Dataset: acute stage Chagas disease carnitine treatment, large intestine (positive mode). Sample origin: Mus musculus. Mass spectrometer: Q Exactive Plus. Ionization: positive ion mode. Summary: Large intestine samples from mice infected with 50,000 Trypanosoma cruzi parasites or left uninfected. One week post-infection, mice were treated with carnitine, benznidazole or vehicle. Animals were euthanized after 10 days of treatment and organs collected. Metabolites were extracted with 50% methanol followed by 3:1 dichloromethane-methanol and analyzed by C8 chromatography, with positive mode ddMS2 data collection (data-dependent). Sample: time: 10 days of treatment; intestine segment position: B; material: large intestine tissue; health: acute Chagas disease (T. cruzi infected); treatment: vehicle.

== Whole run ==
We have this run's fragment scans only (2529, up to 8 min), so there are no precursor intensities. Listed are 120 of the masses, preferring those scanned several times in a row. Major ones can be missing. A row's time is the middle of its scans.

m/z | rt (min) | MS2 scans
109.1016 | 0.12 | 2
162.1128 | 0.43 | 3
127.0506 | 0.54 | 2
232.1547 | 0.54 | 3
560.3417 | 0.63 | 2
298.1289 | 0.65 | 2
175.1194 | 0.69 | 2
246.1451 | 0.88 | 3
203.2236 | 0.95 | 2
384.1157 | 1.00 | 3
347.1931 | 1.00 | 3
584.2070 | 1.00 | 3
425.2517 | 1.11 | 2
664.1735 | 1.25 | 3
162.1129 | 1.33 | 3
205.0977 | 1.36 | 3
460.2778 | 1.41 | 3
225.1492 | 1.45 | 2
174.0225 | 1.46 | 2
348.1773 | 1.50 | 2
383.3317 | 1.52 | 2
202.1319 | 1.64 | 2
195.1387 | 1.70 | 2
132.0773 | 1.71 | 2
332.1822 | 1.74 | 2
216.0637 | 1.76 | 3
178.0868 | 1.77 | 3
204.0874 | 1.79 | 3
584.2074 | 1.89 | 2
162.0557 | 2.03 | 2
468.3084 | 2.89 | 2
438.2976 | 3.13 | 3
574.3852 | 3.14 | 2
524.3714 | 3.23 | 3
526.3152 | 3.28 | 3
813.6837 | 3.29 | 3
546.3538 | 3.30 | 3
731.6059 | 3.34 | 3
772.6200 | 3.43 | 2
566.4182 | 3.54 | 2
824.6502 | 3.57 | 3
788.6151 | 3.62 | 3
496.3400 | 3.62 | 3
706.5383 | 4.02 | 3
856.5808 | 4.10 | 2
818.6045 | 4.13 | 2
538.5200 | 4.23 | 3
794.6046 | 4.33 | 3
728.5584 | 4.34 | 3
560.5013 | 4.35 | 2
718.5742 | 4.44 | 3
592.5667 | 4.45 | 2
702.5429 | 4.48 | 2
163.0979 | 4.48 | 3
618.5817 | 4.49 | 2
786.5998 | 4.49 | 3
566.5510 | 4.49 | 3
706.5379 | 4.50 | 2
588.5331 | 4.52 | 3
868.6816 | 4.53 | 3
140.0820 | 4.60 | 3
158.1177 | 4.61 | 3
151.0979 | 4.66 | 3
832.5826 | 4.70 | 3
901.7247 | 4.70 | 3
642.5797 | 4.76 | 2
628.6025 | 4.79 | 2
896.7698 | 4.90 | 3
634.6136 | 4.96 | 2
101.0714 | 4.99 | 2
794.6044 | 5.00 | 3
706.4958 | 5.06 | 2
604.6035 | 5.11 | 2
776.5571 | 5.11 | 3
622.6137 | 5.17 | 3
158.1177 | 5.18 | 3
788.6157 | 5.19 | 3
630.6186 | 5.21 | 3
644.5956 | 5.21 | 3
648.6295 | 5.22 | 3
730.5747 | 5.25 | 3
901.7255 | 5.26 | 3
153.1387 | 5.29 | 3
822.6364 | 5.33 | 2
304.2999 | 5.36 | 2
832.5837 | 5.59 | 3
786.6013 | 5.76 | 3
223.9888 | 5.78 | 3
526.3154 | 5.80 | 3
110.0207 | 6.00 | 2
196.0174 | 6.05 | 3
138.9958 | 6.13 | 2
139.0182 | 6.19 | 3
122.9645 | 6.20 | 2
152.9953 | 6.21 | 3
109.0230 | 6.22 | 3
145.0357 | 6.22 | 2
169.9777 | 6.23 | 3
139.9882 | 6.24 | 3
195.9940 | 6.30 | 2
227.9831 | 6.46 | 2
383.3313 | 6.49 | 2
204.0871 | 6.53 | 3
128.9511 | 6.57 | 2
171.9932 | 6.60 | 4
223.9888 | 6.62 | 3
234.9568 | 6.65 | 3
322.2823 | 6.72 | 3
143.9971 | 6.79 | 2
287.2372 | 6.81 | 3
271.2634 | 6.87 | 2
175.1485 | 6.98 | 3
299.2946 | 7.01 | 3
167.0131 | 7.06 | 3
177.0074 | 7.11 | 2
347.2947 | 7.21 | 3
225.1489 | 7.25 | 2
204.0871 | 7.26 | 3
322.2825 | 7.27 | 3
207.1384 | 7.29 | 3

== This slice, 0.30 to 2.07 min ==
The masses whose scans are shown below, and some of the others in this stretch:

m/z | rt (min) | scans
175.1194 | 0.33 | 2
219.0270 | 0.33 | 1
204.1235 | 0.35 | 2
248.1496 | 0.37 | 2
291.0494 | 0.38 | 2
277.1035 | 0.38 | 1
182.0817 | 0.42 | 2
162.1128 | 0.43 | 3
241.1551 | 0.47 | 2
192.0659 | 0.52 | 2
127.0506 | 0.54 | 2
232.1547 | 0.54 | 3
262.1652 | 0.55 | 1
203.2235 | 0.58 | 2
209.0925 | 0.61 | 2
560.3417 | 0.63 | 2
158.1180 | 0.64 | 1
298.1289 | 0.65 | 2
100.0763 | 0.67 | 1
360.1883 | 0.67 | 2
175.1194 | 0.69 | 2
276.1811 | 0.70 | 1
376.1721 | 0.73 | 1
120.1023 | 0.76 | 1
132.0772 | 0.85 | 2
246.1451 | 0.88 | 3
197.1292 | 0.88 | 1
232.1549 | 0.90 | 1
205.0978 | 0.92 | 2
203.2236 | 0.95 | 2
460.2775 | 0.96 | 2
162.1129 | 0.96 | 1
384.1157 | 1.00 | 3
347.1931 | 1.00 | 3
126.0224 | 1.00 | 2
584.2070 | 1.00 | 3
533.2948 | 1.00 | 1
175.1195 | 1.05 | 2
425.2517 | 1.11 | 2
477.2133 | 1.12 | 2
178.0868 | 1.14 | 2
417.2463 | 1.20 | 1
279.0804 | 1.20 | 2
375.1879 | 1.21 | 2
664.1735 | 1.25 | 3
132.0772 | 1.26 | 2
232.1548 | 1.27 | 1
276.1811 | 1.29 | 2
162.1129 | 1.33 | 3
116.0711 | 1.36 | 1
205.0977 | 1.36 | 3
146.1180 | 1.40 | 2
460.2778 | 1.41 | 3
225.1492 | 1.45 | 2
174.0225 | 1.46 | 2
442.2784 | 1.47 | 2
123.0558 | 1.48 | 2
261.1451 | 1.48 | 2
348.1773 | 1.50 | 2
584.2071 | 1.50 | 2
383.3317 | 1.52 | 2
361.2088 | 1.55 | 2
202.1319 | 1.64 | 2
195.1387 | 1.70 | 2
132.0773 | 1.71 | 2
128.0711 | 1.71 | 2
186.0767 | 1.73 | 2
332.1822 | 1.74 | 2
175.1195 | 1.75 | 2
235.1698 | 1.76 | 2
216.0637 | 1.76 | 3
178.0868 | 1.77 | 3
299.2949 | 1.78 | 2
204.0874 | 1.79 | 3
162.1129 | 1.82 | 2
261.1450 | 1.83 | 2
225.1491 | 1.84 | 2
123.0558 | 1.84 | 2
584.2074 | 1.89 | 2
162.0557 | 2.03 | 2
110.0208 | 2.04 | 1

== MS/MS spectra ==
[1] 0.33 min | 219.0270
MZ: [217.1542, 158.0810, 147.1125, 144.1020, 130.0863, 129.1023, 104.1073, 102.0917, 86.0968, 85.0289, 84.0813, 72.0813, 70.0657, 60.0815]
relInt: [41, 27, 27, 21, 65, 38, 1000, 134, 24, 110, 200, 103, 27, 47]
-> By mass alone: 85.0289 C4H5O2+. No formula scored well. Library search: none.

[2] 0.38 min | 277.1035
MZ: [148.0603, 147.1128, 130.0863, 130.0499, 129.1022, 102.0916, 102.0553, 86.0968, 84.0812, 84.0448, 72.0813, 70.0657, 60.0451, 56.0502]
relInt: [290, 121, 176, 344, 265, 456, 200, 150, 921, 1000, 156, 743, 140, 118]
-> Tentatively .gamma.-Glutamyl-L-glutamic Acid, NC(CCC(=O)NC(CCC(=O)O)C(=O)O)C(=O)O or a related isomer (C10H16N2O7, [M+H]+). (p = 0.59).
Annotated peaks: 56.0502 C3H6N+; 60.0451 C2H6NO+; 70.0657 C4H8N+; 72.0813 C4H10N+; 84.0448 C4H6NO+; 84.0812 C5H10N+; 86.0968 C5H12N+; 102.0553 C4H8NO2+; 102.0916 C5H12NO+; 129.1022 C6H13N2O+; 130.0499 C5H8NO3+; 130.0863 C6H12NO2+; 147.1128 C6H15N2O2+; 148.0603 C5H10NO4+
Candidates for C10H16N2O7 [M+H]+, with the chance of each: .gamma.-Glutamyl-L-glutamic Acid, NC(CCC(=O)NC(CCC(=O)O)C(=O)O)C(=O)O, p=45%; Glu-glu, NC(CCC(=O)O)C(=O)NC(CCC(=O)O)C(=O)O, p=11%; something else, p=44%

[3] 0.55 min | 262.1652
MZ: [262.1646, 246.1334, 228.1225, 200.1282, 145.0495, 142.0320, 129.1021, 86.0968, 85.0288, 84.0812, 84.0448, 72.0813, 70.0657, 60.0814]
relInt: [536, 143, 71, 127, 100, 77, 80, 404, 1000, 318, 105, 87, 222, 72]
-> CAR 5:0;O, C12H23NO5, [M+H]+; acylcarnitine by its class-specific fragments. Only the carbons, unsaturation and extra oxygens of the chain are known.
Annotated peaks: 60.0814 C3H10N+; 70.0657 C4H8N+; 72.0813 C4H10N+; 84.0448 C4H6NO+; 84.0812 C5H10N+; 85.0288 C4H5O2+; 86.0968 C5H12N+; 145.0495 C6H9O4+; 200.1282 C10H18NO3+; 228.1225 C11H18NO4+; 246.1334 C11H20NO5+; 262.1646 precursor

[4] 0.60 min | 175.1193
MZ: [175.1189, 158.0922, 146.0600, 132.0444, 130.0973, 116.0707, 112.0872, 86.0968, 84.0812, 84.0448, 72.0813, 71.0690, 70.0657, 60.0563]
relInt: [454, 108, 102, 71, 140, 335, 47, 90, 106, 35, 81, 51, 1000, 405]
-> [M+H]+ of C6H14N4O2. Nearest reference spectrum Arginine, N=C(N)NCCCC(N)C(=O)O; the fit is partial, so an isomer is as likely. Belongs to Organic acids and derivatives > Carboxylic acids and derivatives.
Annotated peaks: 70.0657 C4H8N+; 72.0813 C4H10N+; 112.0872 C5H10N3+; 116.0707 C5H10NO2+; 130.0973 C5H12N3O+; 158.0922 C6H12N3O2+; 175.1189 precursor

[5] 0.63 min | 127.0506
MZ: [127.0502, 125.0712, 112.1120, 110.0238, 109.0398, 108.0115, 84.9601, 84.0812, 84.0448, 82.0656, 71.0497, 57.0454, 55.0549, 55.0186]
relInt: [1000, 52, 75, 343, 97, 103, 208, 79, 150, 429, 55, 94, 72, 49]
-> C5H7N2O2+; most likely C5H6N2O2 as [M+H]+. No structure assigned.

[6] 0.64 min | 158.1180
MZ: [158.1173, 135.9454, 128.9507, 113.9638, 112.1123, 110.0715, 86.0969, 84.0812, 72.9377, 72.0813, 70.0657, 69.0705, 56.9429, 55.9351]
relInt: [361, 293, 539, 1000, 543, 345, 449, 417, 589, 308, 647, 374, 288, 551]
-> Precursor loses CH2O2 to 112.1123. By mass alone: 112.1123 C7H14N+, 86.0969 C5H12N+, 84.0812 C5H10N+, 72.0813 C4H10N+, 70.0657 C4H8N+, 69.0705 C5H9+. No formula scored well. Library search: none.

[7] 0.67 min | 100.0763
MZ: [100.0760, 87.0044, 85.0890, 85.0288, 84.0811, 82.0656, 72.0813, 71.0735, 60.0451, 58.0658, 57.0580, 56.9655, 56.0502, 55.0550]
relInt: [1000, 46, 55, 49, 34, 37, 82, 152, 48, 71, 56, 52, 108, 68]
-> Composition C5H10NO+; not identified further. (p = 0.92).
Annotated peaks: 55.0550 C4H7+; 56.0502 C3H6N+; 58.0658 C3H8N+; 60.0451 C2H6NO+; 72.0813 C4H10N+; 82.0656 C5H8N+; 100.0760 precursor

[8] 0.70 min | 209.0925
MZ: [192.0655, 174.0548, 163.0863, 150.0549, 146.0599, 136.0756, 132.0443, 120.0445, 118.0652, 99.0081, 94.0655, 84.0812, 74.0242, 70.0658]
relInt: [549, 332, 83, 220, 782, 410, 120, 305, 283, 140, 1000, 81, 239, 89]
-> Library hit: Kynurenine; C10H12N2O3; [M+H]+; Nc1ccccc1C(=O)CC(N)C(=O)O. Compound class: Organic oxygen compounds > Organooxygen compounds.
Annotated peaks: 74.0242 C2H4NO2+; 94.0655 C6H8N+; 99.0081 C4H3O3+; 118.0652 C8H8N+; 120.0445 C7H6NO+; 132.0443 C8H6NO+; 136.0756 C8H10NO+; 146.0599 C9H8NO+; 150.0549 C8H8NO2+; 163.0863 C9H11N2O+; 174.0548 C10H8NO2+; 192.0655 C10H10NO3+

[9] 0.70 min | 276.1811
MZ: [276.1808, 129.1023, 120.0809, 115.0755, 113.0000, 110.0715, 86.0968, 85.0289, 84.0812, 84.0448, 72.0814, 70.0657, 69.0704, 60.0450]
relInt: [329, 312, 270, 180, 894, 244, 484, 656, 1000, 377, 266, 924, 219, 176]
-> acylcarnitine; CAR 6:0;O; C13H25NO5; [M+H]+. Only the carbons, unsaturation and extra oxygens of the chain are known.
Annotated peaks: 60.0450 C2H6NO+; 69.0704 C5H9+; 70.0657 C4H8N+; 72.0814 C4H10N+; 84.0448 C4H6NO+; 84.0812 C5H10N+; 85.0289 C4H5O2+; 86.0968 C5H12N+; 115.0755 C6H11O2+; 120.0809 C8H10N+; 276.1808 precursor

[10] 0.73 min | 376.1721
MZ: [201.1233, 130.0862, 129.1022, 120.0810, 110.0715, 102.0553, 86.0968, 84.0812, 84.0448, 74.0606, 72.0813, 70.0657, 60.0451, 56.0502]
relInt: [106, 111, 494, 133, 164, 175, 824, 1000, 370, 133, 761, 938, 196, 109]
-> Tentatively Leu-Asp-Glu, CC(C)CC(N)C(=O)NC(CC(=O)O)C(=O)NC(CCC(=O)O)C(=O)O or a related isomer (C15H25N3O8, [M+H]+). (p = 0.52). Likely class: Polypeptides.
Annotated peaks: 56.0502 C3H6N+; 60.0451 C2H6NO+; 70.0657 C4H8N+; 72.0813 C4H10N+; 74.0606 C3H8NO+; 84.0448 C4H6NO+; 84.0812 C5H10N+; 86.0968 C5H12N+; 102.0553 C4H8NO2+; 110.0715 C5H8N3+; 120.0810 C8H10N+; 129.1022 C6H13N2O+; 130.0862 C6H12NO2+; 201.1233 C9H17N2O3+
Candidates for C15H25N3O8 [M+H]+, with the chance of each: Leu-Asp-Glu, CC(C)CC(N)C(=O)NC(CC(=O)O)C(=O)NC(CCC(=O)O)C(=O)O, p=8%; Leu-Glu-Asp, CC(C)CC(N)C(=O)NC(CCC(=O)O)C(=O)NC(CC(=O)O)C(=O)O, p=8%; something else, p=84%

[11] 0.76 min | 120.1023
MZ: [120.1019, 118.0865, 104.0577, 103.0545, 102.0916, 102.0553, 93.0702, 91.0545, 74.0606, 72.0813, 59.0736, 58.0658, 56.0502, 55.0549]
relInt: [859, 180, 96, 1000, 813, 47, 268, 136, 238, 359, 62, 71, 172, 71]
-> Composition C5H14NO2+; not identified further.

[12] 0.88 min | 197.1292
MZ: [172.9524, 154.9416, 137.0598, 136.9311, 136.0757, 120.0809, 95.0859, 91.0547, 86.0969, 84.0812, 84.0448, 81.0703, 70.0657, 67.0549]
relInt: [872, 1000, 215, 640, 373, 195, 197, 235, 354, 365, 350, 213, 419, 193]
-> Best ion formula, uncertain: C10H17N2O2+. This scan alone may not settle the call. (p = 0.72).
Annotated peaks: 67.0549 C5H7+; 70.0657 C4H8N+; 81.0703 C6H9+; 84.0448 C4H6NO+; 84.0812 C5H10N+; 86.0969 C5H12N+; 91.0547 C7H7+; 95.0859 C7H11+; 120.0809 C8H10N+; 136.0757 C8H10NO+; 137.0598 C8H9O2+

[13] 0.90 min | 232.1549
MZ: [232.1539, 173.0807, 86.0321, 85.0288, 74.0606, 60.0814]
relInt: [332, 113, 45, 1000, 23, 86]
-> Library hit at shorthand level: CAR 4:0 | C11H21NO4 | [M+H]+. The spectrum gives chain length, not branching or attachment site. Belongs to acylcarnitine.
Annotated peaks: 60.0814 C3H10N+; 85.0288 C4H5O2+; 173.0807 C8H13O4+; 232.1539 precursor

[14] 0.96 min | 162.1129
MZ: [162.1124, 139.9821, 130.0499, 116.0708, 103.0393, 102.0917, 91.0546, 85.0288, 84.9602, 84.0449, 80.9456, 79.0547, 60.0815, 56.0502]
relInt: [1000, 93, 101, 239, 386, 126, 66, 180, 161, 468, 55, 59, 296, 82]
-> Composition C7H16NO3+; not identified further. (p = 0.99).
Annotated peaks: 56.0502 C3H6N+; 60.0815 C3H10N+; 79.0547 C6H7+; 84.0449 C4H6NO+; 85.0288 C4H5O2+; 91.0546 C7H7+; 102.0917 C5H12NO+; 103.0393 C4H7O3+; 116.0708 C5H10NO2+; 162.1124 precursor

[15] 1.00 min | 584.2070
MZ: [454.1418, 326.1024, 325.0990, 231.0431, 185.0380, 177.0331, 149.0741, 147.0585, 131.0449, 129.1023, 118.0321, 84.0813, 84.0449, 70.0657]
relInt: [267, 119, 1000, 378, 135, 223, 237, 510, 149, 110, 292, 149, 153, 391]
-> C21H38N5O10S2+; most likely C21H37N5O10S2 as [M+H]+. No structure assigned. (p = 0.95).
Annotated peaks: 70.0657 C4H8N+; 84.0449 C4H6NO+; 84.0813 C5H10N+; 118.0321 C4H8NOS+; 129.1023 C6H13N2O+; 131.0449 C4H7N2O3+; 147.0585 C5H11N2OS+; 149.0741 C5H13N2OS+; 185.0380 C7H9N2O2S+; 325.0990 C9H17N4O9+
Candidates for C21H37N5O10S2 [M+H]+, with the chance of each: CC(C)(CO)C(O)C(=O)NCCC(=O)NCCSSCC(NC(=O)CCC(N)C(=O)O)C(=O)NCC(=O)O (in silico), p=23%; something else, p=77%

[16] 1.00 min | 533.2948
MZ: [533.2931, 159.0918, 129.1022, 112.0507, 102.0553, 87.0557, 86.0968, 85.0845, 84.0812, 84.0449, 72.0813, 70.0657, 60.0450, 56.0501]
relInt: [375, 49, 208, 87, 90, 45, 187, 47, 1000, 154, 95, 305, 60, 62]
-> By mass alone: 112.0507 C4H6N3O+, 102.0553 C4H8NO2+, 86.0968 C5H12N+, 84.0812 C5H10N+, 84.0449 C4H6NO+, 72.0813 C4H10N+, 70.0657 C4H8N+, 60.0450 C2H6NO+, 56.0501 C3H6N+. No formula scored well. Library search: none.

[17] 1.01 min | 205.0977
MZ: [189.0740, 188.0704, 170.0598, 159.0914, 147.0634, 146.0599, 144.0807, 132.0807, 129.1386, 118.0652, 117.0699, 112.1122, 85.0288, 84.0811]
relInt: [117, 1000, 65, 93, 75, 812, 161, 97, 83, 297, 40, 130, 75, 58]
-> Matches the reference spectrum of Tryptophan. Formula C11H12N2O2, ion [M+H]+, structure NC(Cc1c[nH]c2ccccc12)C(=O)O. Could also be O=C(O)CNCc1c[nH]c2ccccc12. Compound class: Organoheterocyclic compounds > Indoles and derivatives.
Annotated peaks: 117.0699 C9H9+; 118.0652 C8H8N+; 132.0807 C9H10N+; 144.0807 C10H10N+; 146.0599 C9H8NO+; 159.0914 C10H11N2+; 170.0598 C11H8NO+; 188.0704 C11H10NO2+

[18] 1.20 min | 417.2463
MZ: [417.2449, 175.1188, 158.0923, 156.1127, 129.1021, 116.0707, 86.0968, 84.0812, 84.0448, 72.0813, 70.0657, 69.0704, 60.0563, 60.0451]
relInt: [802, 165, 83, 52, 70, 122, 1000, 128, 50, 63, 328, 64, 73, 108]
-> C17H33N6O6+; most likely C17H32N6O6 as [M+H]+. No structure assigned. (p = 0.99). Likely class: Polypeptides.
Annotated peaks: 60.0451 C2H6NO+; 69.0704 C5H9+; 70.0657 C4H8N+; 72.0813 C4H10N+; 84.0448 C4H6NO+; 84.0812 C5H10N+; 86.0968 C5H12N+; 116.0707 C5H10NO2+; 129.1021 C6H13N2O+; 156.1127 C7H14N3O+; 158.0923 C6H12N3O2+; 175.1188 C6H15N4O2+; 417.2449 precursor

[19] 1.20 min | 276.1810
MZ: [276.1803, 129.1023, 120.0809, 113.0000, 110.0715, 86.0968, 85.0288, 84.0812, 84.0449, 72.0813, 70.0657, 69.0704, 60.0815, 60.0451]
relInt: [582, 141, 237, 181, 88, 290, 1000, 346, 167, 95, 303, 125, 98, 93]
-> [M+H]+ of CAR 6:0;O, C13H25NO5 (rule-based lipid annotation). Only the carbons, unsaturation and extra oxygens of the chain are known.
Annotated peaks: 60.0451 C2H6NO+; 60.0815 C3H10N+; 69.0704 C5H9+; 70.0657 C4H8N+; 72.0813 C4H10N+; 84.0449 C4H6NO+; 84.0812 C5H10N+; 85.0288 C4H5O2+; 86.0968 C5H12N+; 120.0809 C8H10N+; 276.1803 precursor

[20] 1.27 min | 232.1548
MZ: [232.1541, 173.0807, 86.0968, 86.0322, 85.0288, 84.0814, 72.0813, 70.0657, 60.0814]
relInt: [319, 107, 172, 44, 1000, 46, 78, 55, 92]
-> Lipid CAR 4:0 (C11H21NO4, [M+H]+), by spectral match. The spectrum gives chain length, not branching or attachment site. Class: acylcarnitine.
Annotated peaks: 60.0814 C3H10N+; 85.0288 C4H5O2+; 173.0807 C8H13O4+; 232.1541 precursor

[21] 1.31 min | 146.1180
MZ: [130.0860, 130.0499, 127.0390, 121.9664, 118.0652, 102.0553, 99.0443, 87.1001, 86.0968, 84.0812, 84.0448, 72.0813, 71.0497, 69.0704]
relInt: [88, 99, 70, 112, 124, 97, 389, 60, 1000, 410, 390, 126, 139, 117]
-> Composition C7H16NO2+; not identified further. (p = 0.99). Likely class: Carboxylic acids and derivatives.
Annotated peaks: 69.0704 C5H9+; 71.0497 C4H7O+; 72.0813 C4H10N+; 84.0448 C4H6NO+; 84.0812 C5H10N+; 86.0968 C5H12N+; 102.0553 C4H8NO2+; 130.0860 C6H12NO2+

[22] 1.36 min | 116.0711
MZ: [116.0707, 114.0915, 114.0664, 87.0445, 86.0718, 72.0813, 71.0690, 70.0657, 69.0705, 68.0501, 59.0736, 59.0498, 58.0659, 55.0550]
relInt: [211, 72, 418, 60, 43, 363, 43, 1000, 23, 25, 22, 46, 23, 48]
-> Composition C5H10NO2+; not identified further. (p = 1.00). Likely class: Carboxylic acids and derivatives. May be an in-source fragment.
Annotated peaks: 55.0550 C4H7+; 59.0498 C3H7O+; 70.0657 C4H8N+; 72.0813 C4H10N+; 87.0445 C4H7O2+; 116.0707 precursor

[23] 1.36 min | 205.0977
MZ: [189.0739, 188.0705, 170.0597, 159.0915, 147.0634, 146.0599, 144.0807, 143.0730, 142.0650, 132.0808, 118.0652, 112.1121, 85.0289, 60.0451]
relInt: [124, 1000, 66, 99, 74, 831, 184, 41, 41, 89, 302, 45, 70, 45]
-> [M+H]+, C11H12N2O2, NC(Cc1c[nH]c2ccccc12)C(=O)O, Tryptophan [level 2] Alternative with the same formula: O=C(O)CNCc1c[nH]c2ccccc12. Class: Organoheterocyclic compounds / Indoles and derivatives.
Annotated peaks: 118.0652 C8H8N+; 132.0808 C9H10N+; 142.0650 C10H8N+; 144.0807 C10H10N+; 146.0599 C9H8NO+; 159.0915 C10H11N2+; 170.0597 C11H8NO+; 188.0705 C11H10NO2+

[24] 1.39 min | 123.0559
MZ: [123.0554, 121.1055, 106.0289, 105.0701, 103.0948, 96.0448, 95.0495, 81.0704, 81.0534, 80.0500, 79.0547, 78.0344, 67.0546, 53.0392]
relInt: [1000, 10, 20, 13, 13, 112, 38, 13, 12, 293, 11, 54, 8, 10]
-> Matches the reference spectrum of Nicotinamide. Formula C6H6N2O, ion [M+H]+, structure NC(=O)c1cccnc1. Alternative with the same formula: Isonicotinamide (NC(=O)c1ccncc1). Belongs to Pyridines and derivatives.
Annotated peaks: 53.0392 C4H5+; 78.0344 C5H4N+; 80.0500 C5H6N+; 96.0448 C5H6NO+; 106.0289 C6H4NO+; 123.0554 precursor

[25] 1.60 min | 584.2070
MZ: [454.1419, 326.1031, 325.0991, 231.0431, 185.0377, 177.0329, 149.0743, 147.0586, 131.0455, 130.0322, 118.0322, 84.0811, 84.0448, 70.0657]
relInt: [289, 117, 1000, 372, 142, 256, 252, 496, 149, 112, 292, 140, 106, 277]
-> C21H38N5O10S2+; most likely C21H37N5O10S2 as [M+H]+. No structure assigned. (p = 0.95).
Annotated peaks: 70.0657 C4H8N+; 84.0448 C4H6NO+; 84.0811 C5H10N+; 118.0322 C4H8NOS+; 130.0322 C5H8NOS+; 131.0455 C4H7N2O3+; 147.0586 C5H11N2OS+; 149.0743 C5H13N2OS+; 177.0329 C5H9N2O3S+; 185.0377 C7H9N2O2S+
Candidates for C21H37N5O10S2 [M+H]+, with the chance of each: CC(C)(CO)C(O)C(=O)NCCC(=O)NCCSSCC(NC(=O)CCC(N)C(=O)O)C(=O)NCC(=O)O (in silico), p=23%; something else, p=77%

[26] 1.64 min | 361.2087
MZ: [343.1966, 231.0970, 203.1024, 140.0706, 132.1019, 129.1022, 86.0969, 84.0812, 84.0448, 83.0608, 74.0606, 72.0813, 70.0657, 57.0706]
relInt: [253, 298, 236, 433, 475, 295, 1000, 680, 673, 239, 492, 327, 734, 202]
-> Tentatively Gln-Thr-Leu, CC(C)CC(NC(=O)C(NC(=O)C(N)CCC(N)=O)C(C)O)C(=O)O or a related isomer (C15H28N4O6, [M+H]+). (p = 0.51).
Annotated peaks: 57.0706 C4H9+; 70.0657 C4H8N+; 72.0813 C4H10N+; 74.0606 C3H8NO+; 83.0608 C4H7N2+; 84.0448 C4H6NO+; 84.0812 C5H10N+; 86.0969 C5H12N+; 129.1022 C6H13N2O+; 132.1019 C6H14NO2+; 140.0706 C7H10NO2+; 203.1024 C8H15N2O4+
Candidates for C15H28N4O6 [M+H]+, with the chance of each: Gln-Thr-Leu, CC(C)CC(NC(=O)C(NC(=O)C(N)CCC(N)=O)C(C)O)C(=O)O, p=30%; Gln-Thr-Ile, CCC(C)C(NC(=O)C(NC(=O)C(N)CCC(N)=O)C(C)O)C(=O)O, p=11%; something else, p=59%

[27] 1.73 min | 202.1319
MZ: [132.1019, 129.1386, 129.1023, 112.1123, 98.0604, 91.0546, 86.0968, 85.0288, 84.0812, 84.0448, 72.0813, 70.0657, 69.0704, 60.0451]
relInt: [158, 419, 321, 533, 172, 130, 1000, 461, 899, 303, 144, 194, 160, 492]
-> By mass alone: 129.1386 C7H17N2+, 112.1123 C7H14N+, 91.0546 C7H7+, 86.0968 C5H12N+, 84.0812 C5H10N+, 72.0813 C4H10N+, 70.0657 C4H8N+, 69.0704 C5H9+. No formula scored well. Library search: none.

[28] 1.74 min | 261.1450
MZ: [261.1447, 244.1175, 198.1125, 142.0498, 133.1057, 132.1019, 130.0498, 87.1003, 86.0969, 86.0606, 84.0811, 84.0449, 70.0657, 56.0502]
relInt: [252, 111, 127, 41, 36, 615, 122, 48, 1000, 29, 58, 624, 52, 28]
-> [M+H]+ of gamma-Glutamylleucine (C11H20N2O5); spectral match. CC(C)CC(NC(=O)CCC(N)C(=O)O)C(=O)O A positional isomer or stereoisomer could give the same spectrum. (Carboxylic acids and derivatives).
Annotated peaks: 56.0502 C3H6N+; 84.0449 C4H6NO+; 86.0606 C4H8NO+; 86.0969 C5H12N+; 130.0498 C5H8NO3+; 132.1019 C6H14NO2+; 142.0498 C6H8NO3+; 198.1125 C10H16NO3+; 244.1175 C11H18NO5+; 261.1447 precursor

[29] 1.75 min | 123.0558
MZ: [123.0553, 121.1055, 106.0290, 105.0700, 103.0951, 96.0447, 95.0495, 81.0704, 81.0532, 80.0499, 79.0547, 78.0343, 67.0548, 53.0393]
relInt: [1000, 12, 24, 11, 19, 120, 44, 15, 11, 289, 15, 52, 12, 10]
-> Neutral formula C6H6N2O ([M+H]+); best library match Nicotinamide, SMILES NC(=O)c1cccnc1. Alternative with the same formula: Isonicotinamide (NC(=O)c1ccncc1). (Organoheterocyclic compounds / Pyridines and derivatives).
Annotated peaks: 53.0393 C4H5+; 78.0343 C5H4N+; 80.0499 C5H6N+; 96.0447 C5H6NO+; 106.0290 C6H4NO+; 123.0553 precursor

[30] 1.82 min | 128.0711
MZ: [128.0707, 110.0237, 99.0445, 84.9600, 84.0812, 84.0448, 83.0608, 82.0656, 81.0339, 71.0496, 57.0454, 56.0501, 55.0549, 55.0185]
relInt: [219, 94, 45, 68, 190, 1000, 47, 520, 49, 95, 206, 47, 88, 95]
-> Composition C6H10NO2+; not identified further. (p = 1.00).
Annotated peaks: 55.0185 C3H3O+; 55.0549 C4H7+; 56.0501 C3H6N+; 71.0496 C4H7O+; 81.0339 C5H5O+; 82.0656 C5H8N+; 84.0448 C4H6NO+; 84.0812 C5H10N+; 99.0445 C5H7O2+; 128.0707 precursor

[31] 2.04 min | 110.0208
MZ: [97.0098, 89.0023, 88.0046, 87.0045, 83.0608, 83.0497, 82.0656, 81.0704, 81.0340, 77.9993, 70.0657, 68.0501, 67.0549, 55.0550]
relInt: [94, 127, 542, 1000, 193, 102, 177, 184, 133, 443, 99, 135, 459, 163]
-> Likely inorganic or metal-containing ion. This scan alone may not settle the call. (p = 0.89)

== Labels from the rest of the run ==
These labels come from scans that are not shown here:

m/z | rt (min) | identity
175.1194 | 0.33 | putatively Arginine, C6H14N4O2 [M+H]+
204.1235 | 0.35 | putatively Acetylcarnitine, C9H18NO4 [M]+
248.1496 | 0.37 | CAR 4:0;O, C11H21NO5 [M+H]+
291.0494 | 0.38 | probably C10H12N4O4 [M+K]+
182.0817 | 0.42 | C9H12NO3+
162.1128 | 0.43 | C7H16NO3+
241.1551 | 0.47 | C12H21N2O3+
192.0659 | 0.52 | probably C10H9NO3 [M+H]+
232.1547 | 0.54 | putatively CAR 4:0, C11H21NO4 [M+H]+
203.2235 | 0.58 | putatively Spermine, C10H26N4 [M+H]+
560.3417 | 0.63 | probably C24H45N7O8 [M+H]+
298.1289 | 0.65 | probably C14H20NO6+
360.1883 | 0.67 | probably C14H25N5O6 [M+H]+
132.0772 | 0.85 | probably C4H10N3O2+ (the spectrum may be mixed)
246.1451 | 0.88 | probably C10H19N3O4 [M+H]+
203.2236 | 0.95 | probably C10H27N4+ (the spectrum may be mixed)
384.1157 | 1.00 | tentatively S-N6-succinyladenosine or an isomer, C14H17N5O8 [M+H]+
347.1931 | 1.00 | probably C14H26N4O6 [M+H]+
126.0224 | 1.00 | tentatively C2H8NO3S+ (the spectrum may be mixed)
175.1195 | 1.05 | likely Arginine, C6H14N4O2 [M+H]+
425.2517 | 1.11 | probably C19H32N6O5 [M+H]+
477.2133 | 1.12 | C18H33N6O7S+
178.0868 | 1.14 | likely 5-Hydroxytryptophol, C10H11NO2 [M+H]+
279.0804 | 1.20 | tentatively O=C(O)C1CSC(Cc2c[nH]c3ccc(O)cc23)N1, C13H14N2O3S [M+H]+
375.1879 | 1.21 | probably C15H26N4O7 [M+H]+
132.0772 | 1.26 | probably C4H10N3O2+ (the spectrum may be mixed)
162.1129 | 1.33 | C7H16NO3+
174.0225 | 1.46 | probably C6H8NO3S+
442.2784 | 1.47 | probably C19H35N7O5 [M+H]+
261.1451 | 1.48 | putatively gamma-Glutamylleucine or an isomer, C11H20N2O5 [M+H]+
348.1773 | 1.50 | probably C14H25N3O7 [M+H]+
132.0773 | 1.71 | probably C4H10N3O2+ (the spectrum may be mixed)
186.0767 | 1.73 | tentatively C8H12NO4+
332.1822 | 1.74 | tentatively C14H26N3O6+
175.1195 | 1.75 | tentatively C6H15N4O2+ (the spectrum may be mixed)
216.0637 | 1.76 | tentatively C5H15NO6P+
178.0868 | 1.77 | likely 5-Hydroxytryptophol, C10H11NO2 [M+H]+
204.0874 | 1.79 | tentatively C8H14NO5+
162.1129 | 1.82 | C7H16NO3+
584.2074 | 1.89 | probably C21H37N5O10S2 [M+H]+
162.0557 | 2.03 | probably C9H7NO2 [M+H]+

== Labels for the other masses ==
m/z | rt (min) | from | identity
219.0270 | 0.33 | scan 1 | not assigned
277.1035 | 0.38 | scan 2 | tentatively .gamma.-Glutamyl-L-glutamic Acid or an isomer, C10H16N2O7 [M+H]+
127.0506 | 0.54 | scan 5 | probably C5H6N2O2 [M+H]+
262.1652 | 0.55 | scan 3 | CAR 5:0;O, C12H23NO5 [M+H]+
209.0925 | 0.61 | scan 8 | putatively Kynurenine, C10H12N2O3 [M+H]+
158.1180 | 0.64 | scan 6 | not assigned
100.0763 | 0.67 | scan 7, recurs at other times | C5H10NO+ (perhaps background, or a peak's tail)
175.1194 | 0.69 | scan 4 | tentatively Arginine or an isomer, C6H14N4O2 [M+H]+
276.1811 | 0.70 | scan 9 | CAR 6:0;O, C13H25NO5 [M+H]+
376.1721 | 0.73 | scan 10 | tentatively Leu-Asp-Glu or an isomer, C15H25N3O8 [M+H]+
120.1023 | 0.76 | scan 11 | probably C5H14NO2+
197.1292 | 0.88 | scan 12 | tentatively C10H17N2O2+
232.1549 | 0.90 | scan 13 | putatively CAR 4:0, C11H21NO4 [M+H]+
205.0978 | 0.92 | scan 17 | putatively Tryptophan or an isomer, C11H12N2O2 [M+H]+
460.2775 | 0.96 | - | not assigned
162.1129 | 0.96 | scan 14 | C7H16NO3+
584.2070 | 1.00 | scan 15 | probably C21H37N5O10S2 [M+H]+
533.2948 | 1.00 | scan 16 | not assigned
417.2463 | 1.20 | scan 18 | probably C17H32N6O6 [M+H]+
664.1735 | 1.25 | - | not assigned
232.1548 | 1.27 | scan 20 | putatively CAR 4:0, C11H21NO4 [M+H]+
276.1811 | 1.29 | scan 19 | CAR 6:0;O, C13H25NO5 [M+H]+
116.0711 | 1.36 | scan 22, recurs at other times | C5H10NO2+ (perhaps background, or a peak's tail)
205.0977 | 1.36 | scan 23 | putatively Tryptophan or an isomer, C11H12N2O2 [M+H]+
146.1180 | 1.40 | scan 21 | C7H16NO2+
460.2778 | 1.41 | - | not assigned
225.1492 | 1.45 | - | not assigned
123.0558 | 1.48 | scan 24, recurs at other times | putatively Nicotinamide or an isomer, C6H6N2O [M+H]+ (perhaps background, or a peak's tail)
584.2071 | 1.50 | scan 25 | probably C21H37N5O10S2 [M+H]+
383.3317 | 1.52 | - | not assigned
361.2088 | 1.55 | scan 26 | tentatively Gln-Thr-Leu or an isomer, C15H28N4O6 [M+H]+
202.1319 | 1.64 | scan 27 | not assigned
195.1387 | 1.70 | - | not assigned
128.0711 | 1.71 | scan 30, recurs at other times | C6H10NO2+ (perhaps background, or a peak's tail)
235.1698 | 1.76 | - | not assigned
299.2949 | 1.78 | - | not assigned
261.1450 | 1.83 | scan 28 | putatively gamma-Glutamylleucine or an isomer, C11H20N2O5 [M+H]+
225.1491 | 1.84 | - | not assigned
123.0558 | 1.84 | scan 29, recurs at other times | putatively Nicotinamide or an isomer, C6H6N2O [M+H]+ (perhaps background, or a peak's tail)
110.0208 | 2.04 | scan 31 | probably an inorganic or metal-containing ion